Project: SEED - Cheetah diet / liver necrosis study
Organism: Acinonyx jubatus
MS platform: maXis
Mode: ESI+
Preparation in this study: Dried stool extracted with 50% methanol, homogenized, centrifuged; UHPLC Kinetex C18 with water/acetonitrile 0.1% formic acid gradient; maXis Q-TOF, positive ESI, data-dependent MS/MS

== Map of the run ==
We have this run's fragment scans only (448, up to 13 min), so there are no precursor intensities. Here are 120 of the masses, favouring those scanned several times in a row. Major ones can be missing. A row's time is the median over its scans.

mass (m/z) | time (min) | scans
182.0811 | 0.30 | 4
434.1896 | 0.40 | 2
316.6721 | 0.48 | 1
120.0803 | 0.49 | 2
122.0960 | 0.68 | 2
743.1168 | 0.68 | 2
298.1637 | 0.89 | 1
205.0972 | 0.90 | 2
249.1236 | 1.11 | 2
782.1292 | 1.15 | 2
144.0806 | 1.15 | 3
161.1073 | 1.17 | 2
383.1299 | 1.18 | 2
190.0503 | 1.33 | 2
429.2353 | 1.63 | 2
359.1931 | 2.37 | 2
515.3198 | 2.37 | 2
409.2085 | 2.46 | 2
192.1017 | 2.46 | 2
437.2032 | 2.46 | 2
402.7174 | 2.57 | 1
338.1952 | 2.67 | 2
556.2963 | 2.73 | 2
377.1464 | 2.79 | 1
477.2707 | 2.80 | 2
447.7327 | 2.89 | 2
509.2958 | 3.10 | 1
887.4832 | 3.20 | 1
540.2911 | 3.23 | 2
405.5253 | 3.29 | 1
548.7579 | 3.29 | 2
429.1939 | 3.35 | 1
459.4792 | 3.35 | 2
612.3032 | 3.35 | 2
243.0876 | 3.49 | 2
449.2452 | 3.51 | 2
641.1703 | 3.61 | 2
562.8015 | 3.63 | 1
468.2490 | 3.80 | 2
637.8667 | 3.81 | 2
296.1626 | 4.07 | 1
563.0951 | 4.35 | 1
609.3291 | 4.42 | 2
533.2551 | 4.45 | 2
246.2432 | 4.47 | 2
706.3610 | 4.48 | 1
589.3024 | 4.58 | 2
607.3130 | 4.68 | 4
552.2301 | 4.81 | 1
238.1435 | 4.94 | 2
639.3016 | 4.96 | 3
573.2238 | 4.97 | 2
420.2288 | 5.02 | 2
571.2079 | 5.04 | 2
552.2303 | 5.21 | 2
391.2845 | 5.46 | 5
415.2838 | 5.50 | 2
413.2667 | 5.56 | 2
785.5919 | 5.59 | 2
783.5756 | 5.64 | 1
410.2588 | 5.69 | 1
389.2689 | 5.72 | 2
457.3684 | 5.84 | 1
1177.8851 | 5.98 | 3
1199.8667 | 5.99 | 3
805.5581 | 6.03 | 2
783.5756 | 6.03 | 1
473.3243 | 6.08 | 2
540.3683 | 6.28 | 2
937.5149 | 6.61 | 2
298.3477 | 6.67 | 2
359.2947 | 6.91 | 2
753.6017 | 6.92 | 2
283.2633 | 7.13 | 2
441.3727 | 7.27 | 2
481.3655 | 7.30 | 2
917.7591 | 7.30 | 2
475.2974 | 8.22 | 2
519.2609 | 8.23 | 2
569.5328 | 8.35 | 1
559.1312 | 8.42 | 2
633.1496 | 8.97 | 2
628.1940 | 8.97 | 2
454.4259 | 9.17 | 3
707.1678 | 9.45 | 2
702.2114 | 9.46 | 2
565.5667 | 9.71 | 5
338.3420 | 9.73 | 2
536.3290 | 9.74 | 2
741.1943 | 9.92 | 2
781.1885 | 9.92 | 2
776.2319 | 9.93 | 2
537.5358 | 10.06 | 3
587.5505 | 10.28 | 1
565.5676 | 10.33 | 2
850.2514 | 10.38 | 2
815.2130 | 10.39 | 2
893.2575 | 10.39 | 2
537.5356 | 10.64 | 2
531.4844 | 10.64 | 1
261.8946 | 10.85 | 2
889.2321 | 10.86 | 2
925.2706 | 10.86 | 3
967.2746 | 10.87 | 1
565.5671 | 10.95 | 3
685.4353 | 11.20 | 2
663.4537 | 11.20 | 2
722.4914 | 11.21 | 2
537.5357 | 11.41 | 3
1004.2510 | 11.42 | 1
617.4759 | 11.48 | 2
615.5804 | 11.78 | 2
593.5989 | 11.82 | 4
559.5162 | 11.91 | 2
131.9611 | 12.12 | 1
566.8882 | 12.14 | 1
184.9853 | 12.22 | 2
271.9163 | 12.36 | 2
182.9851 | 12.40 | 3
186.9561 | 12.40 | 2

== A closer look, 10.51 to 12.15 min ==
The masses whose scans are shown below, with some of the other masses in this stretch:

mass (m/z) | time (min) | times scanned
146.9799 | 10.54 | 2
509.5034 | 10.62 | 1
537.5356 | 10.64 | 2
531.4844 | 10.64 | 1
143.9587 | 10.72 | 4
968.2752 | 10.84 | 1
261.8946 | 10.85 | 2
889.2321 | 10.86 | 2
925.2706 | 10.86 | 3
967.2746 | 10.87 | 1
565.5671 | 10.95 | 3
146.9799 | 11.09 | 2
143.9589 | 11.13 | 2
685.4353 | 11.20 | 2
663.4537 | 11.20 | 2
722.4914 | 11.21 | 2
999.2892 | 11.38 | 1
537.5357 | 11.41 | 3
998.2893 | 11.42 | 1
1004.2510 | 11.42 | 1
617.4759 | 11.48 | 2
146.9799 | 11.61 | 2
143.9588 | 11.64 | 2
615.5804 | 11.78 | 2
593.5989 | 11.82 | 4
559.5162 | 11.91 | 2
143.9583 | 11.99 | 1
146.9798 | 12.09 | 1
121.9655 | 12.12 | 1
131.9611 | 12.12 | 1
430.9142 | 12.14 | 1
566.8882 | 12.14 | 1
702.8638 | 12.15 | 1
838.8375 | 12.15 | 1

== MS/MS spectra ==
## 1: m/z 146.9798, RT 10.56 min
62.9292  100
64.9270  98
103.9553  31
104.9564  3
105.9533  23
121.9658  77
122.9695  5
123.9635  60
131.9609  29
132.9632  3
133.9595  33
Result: Likely inorganic or metal-containing ion. Confidence 0.80.

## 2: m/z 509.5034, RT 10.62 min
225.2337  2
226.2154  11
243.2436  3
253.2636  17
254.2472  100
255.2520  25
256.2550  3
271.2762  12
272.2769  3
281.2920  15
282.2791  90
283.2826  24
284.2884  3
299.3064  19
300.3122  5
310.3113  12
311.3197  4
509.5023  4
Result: [M+H]+ of C32H64N2O2; a weak lead is N-[2-(tetradecanoylamino)ethyl]hexadecanamide, CCCCCCCCCCCCCCCC(=O)NCCNC(=O)CCCCCCCCCCCCC or something close to it. Confidence 0.50. Likely class: Fatty Acyls.
Fragment ions: 226.2154 C14H28NO+ | 253.2636 C16H33N2+ | 254.2472 C16H32NO+ | 282.2791 C18H36NO+ | 299.3064 C18H39N2O+ | 310.3113 C20H40NO+ (loss of C12H25NO) | 509.5023 precursor

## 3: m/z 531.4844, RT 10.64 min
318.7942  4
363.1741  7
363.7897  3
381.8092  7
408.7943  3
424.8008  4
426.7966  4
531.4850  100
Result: Comes out with scan 2, and the two masses fit one molecule, C32H64N2O2, as [M+H]+ there and [M+Na]+ here. The ion is then C32H64N2NaO2+.

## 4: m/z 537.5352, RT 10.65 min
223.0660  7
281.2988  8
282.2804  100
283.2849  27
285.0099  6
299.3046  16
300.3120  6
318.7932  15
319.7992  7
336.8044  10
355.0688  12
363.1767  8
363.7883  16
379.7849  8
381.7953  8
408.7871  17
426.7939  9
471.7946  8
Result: Composition C34H69N2O2+; not identified further.

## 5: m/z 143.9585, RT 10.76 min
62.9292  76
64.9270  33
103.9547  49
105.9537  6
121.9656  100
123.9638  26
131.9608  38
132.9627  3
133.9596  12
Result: Likely inorganic or metal-containing ion. Confidence 0.80.

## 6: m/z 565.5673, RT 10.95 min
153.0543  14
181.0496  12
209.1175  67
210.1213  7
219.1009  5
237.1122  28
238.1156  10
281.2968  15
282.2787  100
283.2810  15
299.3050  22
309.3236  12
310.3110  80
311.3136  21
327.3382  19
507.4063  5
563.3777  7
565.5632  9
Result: Likely N-[2-(hexadecanoylamino)ethyl]octadecanamide, CCCCCCCCCCCCCCCCCC(=O)NCCNC(=O)CCCCCCCCCCCCCCC or a close isomer (C36H72N2O2, [M+H]+).

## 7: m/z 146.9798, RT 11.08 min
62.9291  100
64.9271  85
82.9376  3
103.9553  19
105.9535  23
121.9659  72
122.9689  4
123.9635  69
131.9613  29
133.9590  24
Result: Likely inorganic or metal-containing ion. Confidence 0.80.

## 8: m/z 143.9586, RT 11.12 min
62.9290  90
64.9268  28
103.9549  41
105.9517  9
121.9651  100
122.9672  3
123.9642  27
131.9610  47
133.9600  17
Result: Likely inorganic or metal-containing ion. Confidence 0.80.

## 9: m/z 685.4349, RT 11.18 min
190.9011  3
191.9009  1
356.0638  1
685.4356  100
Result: Likely siloxane background ion. This scan alone may not settle the call. Confidence 0.93.

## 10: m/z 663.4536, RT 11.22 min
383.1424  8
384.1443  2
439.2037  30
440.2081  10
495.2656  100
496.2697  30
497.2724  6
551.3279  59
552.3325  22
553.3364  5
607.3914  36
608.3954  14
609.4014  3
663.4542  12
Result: Putatively Tris(2,4-di-tert-butylphenyl)phosphate (C42H63O4P, [M+H]+): CC(C)(C)c1ccc(OP(=O)(Oc2ccc(C(C)(C)C)cc2C(C)(C)C)Oc2ccc(C(C)(C)C)cc2C(C)(C)C)c(C(C)(C)C)c1.
Fragment ions: 439.2037 C26H32O4P+ | 495.2656 C30H40O4P+ (loss of C12H24) | 551.3279 C34H48O4P+ (loss of C8H16) | 607.3914 C38H56O4P+ (loss of C4H8) | 663.4542 precursor

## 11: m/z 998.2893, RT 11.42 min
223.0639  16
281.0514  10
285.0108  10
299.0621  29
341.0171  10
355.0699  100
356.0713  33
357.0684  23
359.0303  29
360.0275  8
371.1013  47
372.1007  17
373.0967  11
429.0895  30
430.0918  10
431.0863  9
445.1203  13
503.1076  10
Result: Likely siloxane background ion. Confidence 0.95.

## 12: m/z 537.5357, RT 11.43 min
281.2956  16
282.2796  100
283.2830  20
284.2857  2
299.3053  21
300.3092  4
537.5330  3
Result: [M+H]+ of C34H68N2O2; a weak lead is N-[2-(hexadecanoylamino)ethyl]hexadecanamide, CCCCCCCCCCCCCCCC(=O)NCCNC(=O)CCCCCCCCCCCCCCC or something close to it. Confidence 0.68. Likely class: Fatty Acyls.
Fragment ions: 281.2956 C18H37N2+ | 282.2796 C18H36NO+ | 299.3053 C18H39N2O+ | 537.5330 precursor

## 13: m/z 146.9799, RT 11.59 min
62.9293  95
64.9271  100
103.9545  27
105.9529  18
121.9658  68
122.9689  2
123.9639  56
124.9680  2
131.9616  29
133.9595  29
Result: Likely inorganic or metal-containing ion. Confidence 0.80.

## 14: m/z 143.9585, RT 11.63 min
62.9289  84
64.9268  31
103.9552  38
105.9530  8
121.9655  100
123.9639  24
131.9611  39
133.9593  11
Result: Likely inorganic or metal-containing ion. Confidence 0.80.

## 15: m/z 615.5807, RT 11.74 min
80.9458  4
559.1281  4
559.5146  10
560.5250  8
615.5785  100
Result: Likely inorganic or metal-containing ion. This scan alone may not settle the call. Confidence 0.78.

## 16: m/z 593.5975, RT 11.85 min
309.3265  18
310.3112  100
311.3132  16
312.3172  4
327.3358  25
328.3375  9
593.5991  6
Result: Likely CCCCCCCCCCCCCCCCCC(=O)NCCNC(=O)CCCCCCCCCCCCCCCCC or a close isomer (C38H76N2O2, [M+H]+). Confidence 0.75.
Fragment ions: 309.3265 C20H41N2+ | 310.3112 C20H40NO+ | 327.3358 C20H43N2O+ | 593.5991 precursor

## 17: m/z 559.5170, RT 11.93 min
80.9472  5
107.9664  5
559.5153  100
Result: Likely inorganic or metal-containing ion. This scan alone may not settle the call. Confidence 0.77.

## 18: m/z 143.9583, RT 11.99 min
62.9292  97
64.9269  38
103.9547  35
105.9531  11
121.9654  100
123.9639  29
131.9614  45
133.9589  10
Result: Likely inorganic or metal-containing ion. Confidence 0.80.

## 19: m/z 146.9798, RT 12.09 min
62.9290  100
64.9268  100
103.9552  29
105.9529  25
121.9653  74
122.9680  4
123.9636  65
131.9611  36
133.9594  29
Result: Likely inorganic or metal-containing ion. Confidence 0.80.

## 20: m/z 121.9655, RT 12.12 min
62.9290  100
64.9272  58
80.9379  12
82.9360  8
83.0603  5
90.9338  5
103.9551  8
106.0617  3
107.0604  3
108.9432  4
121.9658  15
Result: Likely inorganic or metal-containing ion. Confidence 0.80.

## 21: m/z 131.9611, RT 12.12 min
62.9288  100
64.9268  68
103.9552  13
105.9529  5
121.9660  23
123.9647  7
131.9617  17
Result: Likely inorganic or metal-containing ion. Confidence 0.80.

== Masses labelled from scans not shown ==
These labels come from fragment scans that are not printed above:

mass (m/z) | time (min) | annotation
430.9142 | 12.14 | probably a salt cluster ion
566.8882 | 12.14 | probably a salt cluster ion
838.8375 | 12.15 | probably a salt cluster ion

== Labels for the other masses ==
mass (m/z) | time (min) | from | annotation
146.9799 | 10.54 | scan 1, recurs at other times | probably an inorganic or metal-containing ion (perhaps background, or a peak's tail)
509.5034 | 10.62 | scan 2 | tentatively N-[2-(tetradecanoylamino)ethyl]hexadecanamide or an isomer, C32H64N2O2 [M+H]+, usually a lab contaminant
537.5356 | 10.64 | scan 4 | probably C34H69N2O2+
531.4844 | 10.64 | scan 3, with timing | probably [M+Na]+ of the molecule that gives 509.5034 (C32H64N2O2), usually a lab contaminant
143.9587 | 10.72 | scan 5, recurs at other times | probably an inorganic or metal-containing ion (perhaps background, or a peak's tail)
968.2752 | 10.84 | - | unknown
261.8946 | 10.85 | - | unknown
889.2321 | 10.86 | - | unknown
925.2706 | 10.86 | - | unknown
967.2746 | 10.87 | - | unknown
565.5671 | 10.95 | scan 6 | likely N-[2-(hexadecanoylamino)ethyl]octadecanamide or an isomer, C36H72N2O2 [M+H]+, usually a lab contaminant
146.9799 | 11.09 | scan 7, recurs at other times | probably an inorganic or metal-containing ion (perhaps background, or a peak's tail)
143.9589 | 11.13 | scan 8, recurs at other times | probably an inorganic or metal-containing ion (perhaps background, or a peak's tail)
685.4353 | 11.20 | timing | probably [M+Na]+ of the molecule that gives 663.4537 (putatively Tris(2,4-di-tert-butylphenyl)phosphate), usually a lab contaminant
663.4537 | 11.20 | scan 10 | putatively Tris(2,4-di-tert-butylphenyl)phosphate, C42H63O4P [M+H]+, usually a lab contaminant
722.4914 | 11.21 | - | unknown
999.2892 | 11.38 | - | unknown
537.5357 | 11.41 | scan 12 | tentatively N-[2-(hexadecanoylamino)ethyl]hexadecanamide or an isomer, C34H68N2O2 [M+H]+, usually a lab contaminant
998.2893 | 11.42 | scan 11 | probably a siloxane background ion
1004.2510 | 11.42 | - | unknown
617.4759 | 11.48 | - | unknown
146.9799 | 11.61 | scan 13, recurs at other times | probably an inorganic or metal-containing ion (perhaps background, or a peak's tail)
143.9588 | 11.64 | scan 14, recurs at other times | probably an inorganic or metal-containing ion (perhaps background, or a peak's tail)
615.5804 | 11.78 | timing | probably [M+Na]+ of the molecule that gives 593.5989 (C38H76N2O2), usually a lab contaminant
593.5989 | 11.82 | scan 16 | likely CCCCCCCCCCCCCCCCCC(=O)NCCNC(=O)CCCCCCCCCCCCCCCCC or an isomer, C38H76N2O2 [M+H]+, usually a lab contaminant
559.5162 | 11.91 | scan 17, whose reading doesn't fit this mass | unknown
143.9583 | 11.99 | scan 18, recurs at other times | probably an inorganic or metal-containing ion (perhaps background, or a peak's tail)
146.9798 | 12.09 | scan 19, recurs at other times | probably an inorganic or metal-containing ion (perhaps background, or a peak's tail)
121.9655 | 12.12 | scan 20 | probably an inorganic or metal-containing ion
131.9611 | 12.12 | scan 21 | probably an inorganic or metal-containing ion
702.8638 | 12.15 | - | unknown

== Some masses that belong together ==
- At 10.62 min, 2 masses probably come from one molecule, tentatively N-[2-(tetradecanoylamino)ethyl]hexadecanamide or an isomer (C32H64N2O2), usually a lab contaminant: 509.5034 [M+H]+ and 531.4844 [M+Na]+.
- At 11.20 min, 2 masses probably come from one molecule, putatively Tris(2,4-di-tert-butylphenyl)phosphate (C42H63O4P), usually a lab contaminant: 663.4537 [M+H]+ and 685.4353 [M+Na]+.
- At 11.82 min, 2 masses probably come from one molecule, likely CCCCCCCCCCCCCCCCCC(=O)NCCNC(=O)CCCCCCCCCCCCCCCCC or an isomer (C38H76N2O2), usually a lab contaminant: 593.5989 [M+H]+ and 615.5804 [M+Na]+.